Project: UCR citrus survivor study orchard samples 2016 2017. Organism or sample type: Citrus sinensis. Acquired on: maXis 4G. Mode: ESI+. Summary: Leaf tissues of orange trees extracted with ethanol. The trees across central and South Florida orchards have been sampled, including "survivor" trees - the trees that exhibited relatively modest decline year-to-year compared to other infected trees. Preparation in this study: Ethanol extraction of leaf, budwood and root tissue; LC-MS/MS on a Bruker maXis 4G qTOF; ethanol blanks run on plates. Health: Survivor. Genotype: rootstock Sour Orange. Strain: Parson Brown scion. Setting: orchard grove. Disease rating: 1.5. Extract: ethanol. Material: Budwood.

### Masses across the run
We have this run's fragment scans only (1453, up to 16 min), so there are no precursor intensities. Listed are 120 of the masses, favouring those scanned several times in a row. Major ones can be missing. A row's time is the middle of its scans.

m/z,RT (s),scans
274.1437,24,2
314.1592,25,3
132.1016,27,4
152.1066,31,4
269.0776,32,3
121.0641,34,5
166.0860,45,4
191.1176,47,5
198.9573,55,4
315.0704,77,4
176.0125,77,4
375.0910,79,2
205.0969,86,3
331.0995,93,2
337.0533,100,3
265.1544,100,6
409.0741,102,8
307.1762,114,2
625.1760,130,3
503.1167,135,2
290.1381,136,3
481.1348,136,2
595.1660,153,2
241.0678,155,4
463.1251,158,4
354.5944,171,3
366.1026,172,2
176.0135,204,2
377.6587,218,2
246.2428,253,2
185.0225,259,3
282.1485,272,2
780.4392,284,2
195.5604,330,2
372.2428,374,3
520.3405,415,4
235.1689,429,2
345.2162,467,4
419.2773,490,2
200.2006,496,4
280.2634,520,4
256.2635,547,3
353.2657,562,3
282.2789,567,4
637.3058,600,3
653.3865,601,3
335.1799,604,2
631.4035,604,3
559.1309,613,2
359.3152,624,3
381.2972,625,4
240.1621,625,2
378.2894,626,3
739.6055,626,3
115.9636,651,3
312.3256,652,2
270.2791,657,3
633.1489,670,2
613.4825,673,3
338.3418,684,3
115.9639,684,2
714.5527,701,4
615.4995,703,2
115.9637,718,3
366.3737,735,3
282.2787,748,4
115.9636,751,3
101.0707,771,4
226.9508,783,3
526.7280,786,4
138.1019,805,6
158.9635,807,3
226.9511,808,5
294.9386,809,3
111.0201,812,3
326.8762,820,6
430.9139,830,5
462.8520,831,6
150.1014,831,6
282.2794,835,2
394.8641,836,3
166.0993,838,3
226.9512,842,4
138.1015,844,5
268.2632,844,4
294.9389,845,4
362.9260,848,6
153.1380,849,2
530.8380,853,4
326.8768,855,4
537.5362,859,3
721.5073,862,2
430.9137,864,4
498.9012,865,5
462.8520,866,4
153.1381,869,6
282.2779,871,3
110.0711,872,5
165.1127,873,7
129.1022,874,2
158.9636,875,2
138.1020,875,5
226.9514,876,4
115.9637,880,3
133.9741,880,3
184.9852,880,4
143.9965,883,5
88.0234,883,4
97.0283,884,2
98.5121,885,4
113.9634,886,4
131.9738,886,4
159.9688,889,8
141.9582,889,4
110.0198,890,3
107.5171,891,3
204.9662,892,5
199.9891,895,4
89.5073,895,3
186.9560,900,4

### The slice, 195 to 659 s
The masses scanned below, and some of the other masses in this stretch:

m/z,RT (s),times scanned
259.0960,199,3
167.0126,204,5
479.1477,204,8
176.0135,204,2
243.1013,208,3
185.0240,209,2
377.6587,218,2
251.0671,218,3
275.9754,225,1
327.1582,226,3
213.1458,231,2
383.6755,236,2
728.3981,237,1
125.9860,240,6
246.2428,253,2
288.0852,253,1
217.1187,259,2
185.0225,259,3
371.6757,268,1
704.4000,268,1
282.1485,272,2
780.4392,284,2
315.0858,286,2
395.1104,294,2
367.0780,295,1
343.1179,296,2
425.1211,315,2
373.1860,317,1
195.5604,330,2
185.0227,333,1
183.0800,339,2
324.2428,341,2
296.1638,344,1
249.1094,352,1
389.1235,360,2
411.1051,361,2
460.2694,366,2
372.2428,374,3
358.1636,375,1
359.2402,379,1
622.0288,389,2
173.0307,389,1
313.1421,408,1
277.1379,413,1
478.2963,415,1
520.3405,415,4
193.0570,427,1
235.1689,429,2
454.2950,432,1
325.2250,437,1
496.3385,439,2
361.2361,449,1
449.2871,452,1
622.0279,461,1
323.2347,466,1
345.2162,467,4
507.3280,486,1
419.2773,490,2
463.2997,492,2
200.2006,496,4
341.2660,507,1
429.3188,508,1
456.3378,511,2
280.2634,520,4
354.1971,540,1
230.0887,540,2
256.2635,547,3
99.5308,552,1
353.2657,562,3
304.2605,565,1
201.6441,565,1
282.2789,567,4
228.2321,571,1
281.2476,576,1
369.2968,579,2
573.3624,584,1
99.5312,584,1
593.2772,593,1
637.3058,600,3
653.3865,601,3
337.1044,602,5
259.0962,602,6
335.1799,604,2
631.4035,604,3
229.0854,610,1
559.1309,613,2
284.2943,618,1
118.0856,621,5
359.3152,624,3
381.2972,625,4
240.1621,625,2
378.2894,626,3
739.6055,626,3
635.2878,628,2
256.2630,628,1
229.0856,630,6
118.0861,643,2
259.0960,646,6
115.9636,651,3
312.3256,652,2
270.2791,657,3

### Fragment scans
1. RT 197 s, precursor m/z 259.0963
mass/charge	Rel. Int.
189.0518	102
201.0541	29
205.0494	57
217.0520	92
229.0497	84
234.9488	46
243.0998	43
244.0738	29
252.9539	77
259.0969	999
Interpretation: Ion formula C15H15O4+; adduct and structure open.

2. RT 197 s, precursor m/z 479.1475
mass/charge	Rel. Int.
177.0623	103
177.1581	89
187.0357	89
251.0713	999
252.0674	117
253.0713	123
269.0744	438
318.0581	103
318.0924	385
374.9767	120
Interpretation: Formula candidates: C22H27N2O8S+ 0.09.

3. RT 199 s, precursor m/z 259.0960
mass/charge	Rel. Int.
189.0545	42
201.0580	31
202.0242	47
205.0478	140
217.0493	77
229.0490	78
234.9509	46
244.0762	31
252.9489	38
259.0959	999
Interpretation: Likely formula C15H14O4 ([M+H]+, ion C15H15O4+).
Possible structures for C15H14O4 [M+H]+ (probability):
  Ptaeroxylin, CC1=CCc2c(cc3oc(C)cc(=O)c3c2O)OC1 (15%)
  CC1=CCc2c(cc(O)c3c(=O)cc(C)oc23)OC1 (4%)
  other (81%)
Annotated peaks:
  259.0959 C15H15O4+ (precursor)
  229.0490 C13H9O4+
  217.0493 C12H9O4+
  205.0478 C11H9O4+
  189.0545 C11H9O3+

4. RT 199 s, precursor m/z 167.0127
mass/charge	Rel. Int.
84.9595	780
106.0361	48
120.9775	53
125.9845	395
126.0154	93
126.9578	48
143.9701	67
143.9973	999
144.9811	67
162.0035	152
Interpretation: Reads as inorganic or metal-containing ion.

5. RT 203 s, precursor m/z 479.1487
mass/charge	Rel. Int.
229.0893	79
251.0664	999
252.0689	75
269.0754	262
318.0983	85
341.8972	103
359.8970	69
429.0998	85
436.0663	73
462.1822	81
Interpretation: Best ion formula, uncertain: C21H28NaO11+. A better scan would help confirm this.
Annotated peaks:
  251.0664 C14H12NaO3+

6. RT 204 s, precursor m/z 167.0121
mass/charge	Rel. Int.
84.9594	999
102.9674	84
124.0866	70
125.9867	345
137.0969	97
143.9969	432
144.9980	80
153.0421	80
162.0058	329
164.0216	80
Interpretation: Reads as inorganic or metal-containing ion.

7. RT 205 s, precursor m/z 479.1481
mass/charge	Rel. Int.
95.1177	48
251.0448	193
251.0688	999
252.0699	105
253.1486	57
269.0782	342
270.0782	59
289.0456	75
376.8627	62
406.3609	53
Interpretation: Best ion formula, uncertain: C21H28NaO11+. A better scan would help confirm this.
Annotated peaks:
  269.0782 C14H14NaO4+

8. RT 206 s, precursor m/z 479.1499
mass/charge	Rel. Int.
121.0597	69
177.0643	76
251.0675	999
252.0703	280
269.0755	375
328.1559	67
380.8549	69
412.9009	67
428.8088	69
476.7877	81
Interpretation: Best ion formula, uncertain: C21H28NaO11+. A better scan would help confirm this.
Annotated peaks:
  251.0675 C14H12NaO3+

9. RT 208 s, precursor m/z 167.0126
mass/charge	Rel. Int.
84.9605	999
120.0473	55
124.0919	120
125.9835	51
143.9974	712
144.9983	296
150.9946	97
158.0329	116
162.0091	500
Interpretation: Likely calcium adduct ion: CaC5H7N2O2+.

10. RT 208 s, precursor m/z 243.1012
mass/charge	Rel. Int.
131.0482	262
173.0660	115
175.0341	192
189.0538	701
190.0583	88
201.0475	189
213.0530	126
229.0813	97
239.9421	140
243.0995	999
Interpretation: Likely formula C15H14O3 ([M+H]+, ion C15H15O3+).
Annotated peaks:
  243.0995 C15H15O3+ (precursor)
  213.0530 C13H9O3+
  189.0538 C11H9O3+
  131.0482 C9H7O+

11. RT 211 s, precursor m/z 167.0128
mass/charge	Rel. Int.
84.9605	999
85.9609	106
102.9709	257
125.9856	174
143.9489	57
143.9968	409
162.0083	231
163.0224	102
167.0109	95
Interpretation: Reads as inorganic or metal-containing ion.

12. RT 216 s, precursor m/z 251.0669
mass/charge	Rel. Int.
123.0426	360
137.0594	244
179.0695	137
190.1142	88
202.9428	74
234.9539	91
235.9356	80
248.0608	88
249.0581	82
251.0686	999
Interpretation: Best ion formula, uncertain: C14H12NaO3+. Another ion of the same compound would help confirm this.

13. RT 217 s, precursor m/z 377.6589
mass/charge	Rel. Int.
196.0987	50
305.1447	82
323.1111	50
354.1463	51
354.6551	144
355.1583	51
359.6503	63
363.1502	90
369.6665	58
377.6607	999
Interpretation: Neutral losses: H2O to 359.6503.

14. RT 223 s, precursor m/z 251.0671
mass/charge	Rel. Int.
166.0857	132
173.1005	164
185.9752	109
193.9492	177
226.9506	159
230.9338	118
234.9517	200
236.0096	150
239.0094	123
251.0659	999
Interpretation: Ion formula C14H12NaO3+; adduct and structure open. Another ion of the same compound would help confirm this. Some main peaks are unassigned, so the spectrum may be mixed.

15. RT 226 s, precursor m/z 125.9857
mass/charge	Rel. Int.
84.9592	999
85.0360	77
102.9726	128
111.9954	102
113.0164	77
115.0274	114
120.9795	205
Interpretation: Reads as inorganic or metal-containing ion.

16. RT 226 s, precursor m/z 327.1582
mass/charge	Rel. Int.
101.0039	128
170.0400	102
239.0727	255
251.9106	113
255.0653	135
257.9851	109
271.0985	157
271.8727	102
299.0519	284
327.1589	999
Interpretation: Ion formula C20H23O4+; adduct and structure open. A better scan would help confirm this.

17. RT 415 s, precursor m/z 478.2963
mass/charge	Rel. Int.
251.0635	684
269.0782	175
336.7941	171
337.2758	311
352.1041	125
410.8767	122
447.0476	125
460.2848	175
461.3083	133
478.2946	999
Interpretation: Ion formula C23H45NO7P+; adduct and structure open. A better scan would help confirm this.

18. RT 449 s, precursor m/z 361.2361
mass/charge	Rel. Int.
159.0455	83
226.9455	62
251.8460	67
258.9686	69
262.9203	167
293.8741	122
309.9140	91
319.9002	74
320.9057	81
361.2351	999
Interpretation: Best ion formula, uncertain: C20H34NaO4+. Another ion of the same compound would help confirm this.

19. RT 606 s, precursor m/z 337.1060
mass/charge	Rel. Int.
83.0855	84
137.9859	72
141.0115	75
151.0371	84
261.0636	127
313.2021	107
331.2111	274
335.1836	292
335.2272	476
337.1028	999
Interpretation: Best ion formula, uncertain: C18H18NaO5+. A better scan would help confirm this.

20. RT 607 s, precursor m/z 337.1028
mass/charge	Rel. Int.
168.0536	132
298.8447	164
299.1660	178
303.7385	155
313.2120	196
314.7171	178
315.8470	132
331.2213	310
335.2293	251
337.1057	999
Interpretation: Best ion formula, uncertain: C18H18NaO5+. A better scan would help confirm this. Some main peaks are unassigned, so the spectrum may be mixed.

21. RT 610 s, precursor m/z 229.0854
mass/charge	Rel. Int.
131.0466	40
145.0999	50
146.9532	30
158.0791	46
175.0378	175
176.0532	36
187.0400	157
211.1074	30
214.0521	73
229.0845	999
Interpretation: Ion formula C14H13O3+; adduct and structure open.

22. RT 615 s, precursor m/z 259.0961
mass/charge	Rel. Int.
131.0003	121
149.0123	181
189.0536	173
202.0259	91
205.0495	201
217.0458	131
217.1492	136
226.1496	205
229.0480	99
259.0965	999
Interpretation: Best ion formula, uncertain: C15H15O4+.

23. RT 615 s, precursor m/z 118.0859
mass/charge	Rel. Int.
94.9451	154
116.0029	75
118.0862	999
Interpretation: Ion formula C5H12NO2+; adduct and structure open. A better scan would help confirm this.

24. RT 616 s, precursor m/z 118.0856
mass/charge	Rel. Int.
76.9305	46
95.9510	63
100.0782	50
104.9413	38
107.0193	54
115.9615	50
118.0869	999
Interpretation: Best ion formula, uncertain: C5H12NO2+.

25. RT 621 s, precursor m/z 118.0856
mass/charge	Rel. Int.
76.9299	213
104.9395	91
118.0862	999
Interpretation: Best ion formula, uncertain: C5H12NO2+. A better scan would help confirm this.

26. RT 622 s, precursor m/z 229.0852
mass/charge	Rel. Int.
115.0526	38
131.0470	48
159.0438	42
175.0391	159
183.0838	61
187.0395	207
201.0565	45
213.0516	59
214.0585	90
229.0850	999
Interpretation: Ion formula C14H13O3+; adduct and structure open.

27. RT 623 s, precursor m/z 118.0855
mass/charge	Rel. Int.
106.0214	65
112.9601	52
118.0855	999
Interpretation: Ion formula C5H12NO2+; adduct and structure open. A better scan would help confirm this.

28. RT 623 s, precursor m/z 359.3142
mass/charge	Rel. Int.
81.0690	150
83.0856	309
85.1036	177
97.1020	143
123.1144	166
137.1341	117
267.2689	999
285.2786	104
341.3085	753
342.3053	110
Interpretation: A weak lead: MG 18:0, C21H42O4, [M+H]+.
Annotated peaks:
  285.2786 C18H37O2+
  267.2689 C18H35O+
  97.1020 C7H13+
  83.0856 C6H11+
  81.0690 C6H9+

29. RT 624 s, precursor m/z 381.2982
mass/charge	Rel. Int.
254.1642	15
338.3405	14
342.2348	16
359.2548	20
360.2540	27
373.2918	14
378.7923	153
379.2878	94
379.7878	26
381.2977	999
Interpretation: Comes out with scan 28, and together they fit one molecule, C21H42O4, as [M+H]+ there and [M+Na]+ here. That would make the ion C21H42NaO4+.

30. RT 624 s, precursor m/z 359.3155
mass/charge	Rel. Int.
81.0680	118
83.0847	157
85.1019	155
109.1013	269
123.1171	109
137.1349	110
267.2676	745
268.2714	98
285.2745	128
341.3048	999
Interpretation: Probably MG 18:0, C21H42O4, as [M+H]+.
Annotated peaks:
  341.3048 C21H41O3+
  267.2676 C18H35O+
  123.1171 C9H15+
  109.1013 C8H13+
  85.1019 C6H13+
  83.0847 C6H11+

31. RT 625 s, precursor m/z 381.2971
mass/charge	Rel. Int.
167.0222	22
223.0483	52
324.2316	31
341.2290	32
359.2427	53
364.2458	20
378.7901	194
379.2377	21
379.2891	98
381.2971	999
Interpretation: Comes out with scan 30, and the two masses fit one molecule, C21H42O4, as [M+H]+ there and [M+Na]+ here. So this ion is probably C21H42NaO4+.

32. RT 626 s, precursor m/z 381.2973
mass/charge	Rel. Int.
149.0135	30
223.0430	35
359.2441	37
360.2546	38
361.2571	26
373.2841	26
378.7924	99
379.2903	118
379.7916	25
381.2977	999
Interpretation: Appears at about the same time as scan 30, and together they fit one molecule, C21H42O4, as [M+H]+ there and [M+Na]+ here. So this ion is probably C21H42NaO4+.

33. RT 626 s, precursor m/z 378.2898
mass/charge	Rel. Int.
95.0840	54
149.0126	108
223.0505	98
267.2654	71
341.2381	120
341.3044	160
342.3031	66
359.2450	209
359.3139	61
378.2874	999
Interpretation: Unknown.

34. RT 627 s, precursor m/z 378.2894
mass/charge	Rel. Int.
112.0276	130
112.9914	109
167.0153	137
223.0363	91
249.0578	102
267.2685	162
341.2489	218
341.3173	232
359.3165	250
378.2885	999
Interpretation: Not annotated.

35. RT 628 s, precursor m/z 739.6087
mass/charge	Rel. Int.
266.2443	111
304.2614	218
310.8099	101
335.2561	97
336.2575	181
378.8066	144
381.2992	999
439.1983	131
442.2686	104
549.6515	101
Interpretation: Comes out with scan 30, and together they fit one molecule, C21H42O4, as [M+H]+ there and [2M+Na]+ here. That would make the ion C42H84NaO8+.

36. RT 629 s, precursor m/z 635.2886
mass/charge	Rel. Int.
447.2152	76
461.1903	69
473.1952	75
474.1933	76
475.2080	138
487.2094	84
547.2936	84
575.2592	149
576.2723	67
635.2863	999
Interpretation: Best ion formula, uncertain: C37H39N4O6+. A better scan would help confirm this.

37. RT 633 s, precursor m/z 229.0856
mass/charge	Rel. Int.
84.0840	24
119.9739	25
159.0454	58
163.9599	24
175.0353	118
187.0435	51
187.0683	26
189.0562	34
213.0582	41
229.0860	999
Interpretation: Best ion formula, uncertain: C14H13O3+.

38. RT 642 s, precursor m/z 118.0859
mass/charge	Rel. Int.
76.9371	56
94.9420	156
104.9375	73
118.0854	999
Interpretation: Best ion formula, uncertain: C5H12NO2+.

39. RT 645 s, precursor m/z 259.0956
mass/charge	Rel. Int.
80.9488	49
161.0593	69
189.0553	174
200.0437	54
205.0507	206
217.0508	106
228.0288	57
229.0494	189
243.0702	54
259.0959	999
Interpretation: Likely formula C15H14O4 ([M+H]+, ion C15H15O4+).

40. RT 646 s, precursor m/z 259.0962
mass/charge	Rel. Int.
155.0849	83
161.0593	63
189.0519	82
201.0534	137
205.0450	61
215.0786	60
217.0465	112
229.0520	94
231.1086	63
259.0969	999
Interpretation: Best ion formula, uncertain: C15H15O4+.

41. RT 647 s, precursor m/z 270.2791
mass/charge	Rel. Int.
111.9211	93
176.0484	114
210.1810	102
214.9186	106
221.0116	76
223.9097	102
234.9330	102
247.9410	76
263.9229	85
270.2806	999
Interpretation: Ion formula C17H36NO+; adduct and structure open. A better scan would help confirm this.

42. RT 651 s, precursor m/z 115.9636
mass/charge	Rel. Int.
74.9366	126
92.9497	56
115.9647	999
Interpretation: Reads as inorganic or metal-containing ion. A better scan would help confirm this.

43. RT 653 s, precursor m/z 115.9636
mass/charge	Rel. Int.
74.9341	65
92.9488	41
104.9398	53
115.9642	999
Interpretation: Reads as inorganic or metal-containing ion. A better scan would help confirm this.

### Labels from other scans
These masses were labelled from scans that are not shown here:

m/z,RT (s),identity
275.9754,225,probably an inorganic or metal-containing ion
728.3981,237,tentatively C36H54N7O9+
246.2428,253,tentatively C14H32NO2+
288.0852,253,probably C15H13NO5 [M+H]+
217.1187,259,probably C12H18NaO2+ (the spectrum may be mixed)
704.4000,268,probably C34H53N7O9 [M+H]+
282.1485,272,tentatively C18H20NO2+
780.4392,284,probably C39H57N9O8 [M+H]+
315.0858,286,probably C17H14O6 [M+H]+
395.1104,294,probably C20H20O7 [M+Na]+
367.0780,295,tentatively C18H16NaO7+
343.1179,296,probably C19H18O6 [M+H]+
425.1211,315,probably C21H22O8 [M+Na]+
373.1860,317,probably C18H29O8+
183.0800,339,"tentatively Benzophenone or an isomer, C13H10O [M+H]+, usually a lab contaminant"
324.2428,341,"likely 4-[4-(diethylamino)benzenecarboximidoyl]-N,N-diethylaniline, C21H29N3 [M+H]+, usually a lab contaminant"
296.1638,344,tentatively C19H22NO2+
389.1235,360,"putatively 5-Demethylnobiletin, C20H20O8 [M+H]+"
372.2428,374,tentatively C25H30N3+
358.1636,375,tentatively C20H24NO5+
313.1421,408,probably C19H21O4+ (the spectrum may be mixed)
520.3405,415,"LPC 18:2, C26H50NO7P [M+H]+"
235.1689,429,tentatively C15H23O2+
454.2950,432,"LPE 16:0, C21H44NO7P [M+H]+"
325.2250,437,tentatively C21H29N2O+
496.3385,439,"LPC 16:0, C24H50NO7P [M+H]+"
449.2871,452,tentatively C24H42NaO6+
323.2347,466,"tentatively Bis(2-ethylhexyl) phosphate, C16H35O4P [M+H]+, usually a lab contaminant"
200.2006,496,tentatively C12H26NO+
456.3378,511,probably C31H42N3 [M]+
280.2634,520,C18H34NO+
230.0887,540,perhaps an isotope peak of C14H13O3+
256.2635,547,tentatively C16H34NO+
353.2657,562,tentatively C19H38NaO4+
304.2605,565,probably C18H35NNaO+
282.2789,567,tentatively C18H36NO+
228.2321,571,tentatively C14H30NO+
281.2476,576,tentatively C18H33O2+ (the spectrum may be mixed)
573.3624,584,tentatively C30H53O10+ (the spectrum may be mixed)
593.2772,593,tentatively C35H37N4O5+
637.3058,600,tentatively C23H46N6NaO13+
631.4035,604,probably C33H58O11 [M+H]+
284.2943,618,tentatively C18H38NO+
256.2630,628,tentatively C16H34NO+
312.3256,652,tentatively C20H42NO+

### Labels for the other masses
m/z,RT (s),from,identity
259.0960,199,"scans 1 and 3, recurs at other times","probably C15H14O4 [M+H]+ (perhaps background, or a peak's tail)"
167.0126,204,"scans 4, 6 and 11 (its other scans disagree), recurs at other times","probably an inorganic or metal-containing ion (perhaps background, or a peak's tail)"
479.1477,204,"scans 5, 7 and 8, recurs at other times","tentatively C21H28NaO11+ (perhaps background, or a peak's tail)"
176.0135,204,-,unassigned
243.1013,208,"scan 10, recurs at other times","probably C15H14O3 [M+H]+ (perhaps background, or a peak's tail)"
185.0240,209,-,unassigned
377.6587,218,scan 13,unassigned
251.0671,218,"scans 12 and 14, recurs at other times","tentatively C14H12NaO3+ (perhaps background, or a peak's tail)"
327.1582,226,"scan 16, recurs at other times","probably C20H23O4+ (perhaps background, or a peak's tail)"
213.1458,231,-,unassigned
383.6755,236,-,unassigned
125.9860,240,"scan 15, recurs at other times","probably an inorganic or metal-containing ion (perhaps background, or a peak's tail)"
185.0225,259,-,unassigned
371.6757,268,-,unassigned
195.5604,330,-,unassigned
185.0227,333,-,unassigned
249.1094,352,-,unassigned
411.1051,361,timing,probably [M+Na]+ of the molecule that gives 389.1235 (putatively 5-Demethylnobiletin)
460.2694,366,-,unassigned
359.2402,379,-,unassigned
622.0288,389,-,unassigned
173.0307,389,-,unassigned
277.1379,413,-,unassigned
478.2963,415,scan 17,probably C23H45NO7P+
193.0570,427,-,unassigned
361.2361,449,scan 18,tentatively C20H34NaO4+
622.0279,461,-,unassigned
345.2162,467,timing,"probably [M+Na]+ of the molecule that gives 323.2347 (tentatively Bis(2-ethylhexyl) phosphate), usually a lab contaminant"
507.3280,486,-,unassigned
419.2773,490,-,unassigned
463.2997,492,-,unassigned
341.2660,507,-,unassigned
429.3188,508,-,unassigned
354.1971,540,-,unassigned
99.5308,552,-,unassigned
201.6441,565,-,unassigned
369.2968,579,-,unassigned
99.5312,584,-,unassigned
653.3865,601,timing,probably [M+Na]+ of the molecule that gives 631.4035 (C33H58O11)
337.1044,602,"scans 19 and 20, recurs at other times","tentatively C18H18NaO5+ (perhaps background, or a peak's tail)"
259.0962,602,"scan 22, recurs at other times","tentatively C15H15O4+ (perhaps background, or a peak's tail)"
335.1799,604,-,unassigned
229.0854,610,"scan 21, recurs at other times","probably C14H13O3+ (perhaps background, or a peak's tail)"
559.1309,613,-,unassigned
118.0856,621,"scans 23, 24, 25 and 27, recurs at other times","probably C5H12NO2+ (perhaps background, or a peak's tail)"
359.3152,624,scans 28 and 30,"likely MG 18:0, C21H42O4 [M+H]+"
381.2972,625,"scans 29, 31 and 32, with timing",probably [M+Na]+ of the molecule that gives 359.3152 (likely MG 18:0)
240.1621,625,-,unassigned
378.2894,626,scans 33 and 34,unassigned
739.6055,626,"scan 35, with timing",probably [2M+Na]+ of the molecule that gives 359.3152 (likely MG 18:0)
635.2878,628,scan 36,tentatively C37H39N4O6+
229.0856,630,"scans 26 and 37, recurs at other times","probably C14H13O3+ (perhaps background, or a peak's tail)"
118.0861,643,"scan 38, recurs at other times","tentatively C5H12NO2+ (perhaps background, or a peak's tail)"
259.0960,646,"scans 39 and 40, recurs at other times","probably C15H14O4 [M+H]+ (perhaps background, or a peak's tail)"
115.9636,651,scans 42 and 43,probably an inorganic or metal-containing ion
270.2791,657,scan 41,probably C17H36NO+

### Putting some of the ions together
- At 360 s, 2 masses probably come from one molecule, putatively 5-Demethylnobiletin (C20H20O8): 389.1235 [M+H]+ and 411.1051 [M+Na]+.
- At 466 s, 2 masses probably come from one molecule, tentatively Bis(2-ethylhexyl) phosphate (C16H35O4P), usually a lab contaminant: 323.2347 [M+H]+ and 345.2162 [M+Na]+.
- At 604 s, 2 masses probably come from one molecule, C33H58O11: 631.4035 [M+H]+ and 653.3865 [M+Na]+.
- At 624 s, 3 masses probably come from one molecule, likely MG 18:0 (C21H42O4): 359.3152 [M+H]+, 381.2972 [M+Na]+ and 739.6055 [2M+Na]+.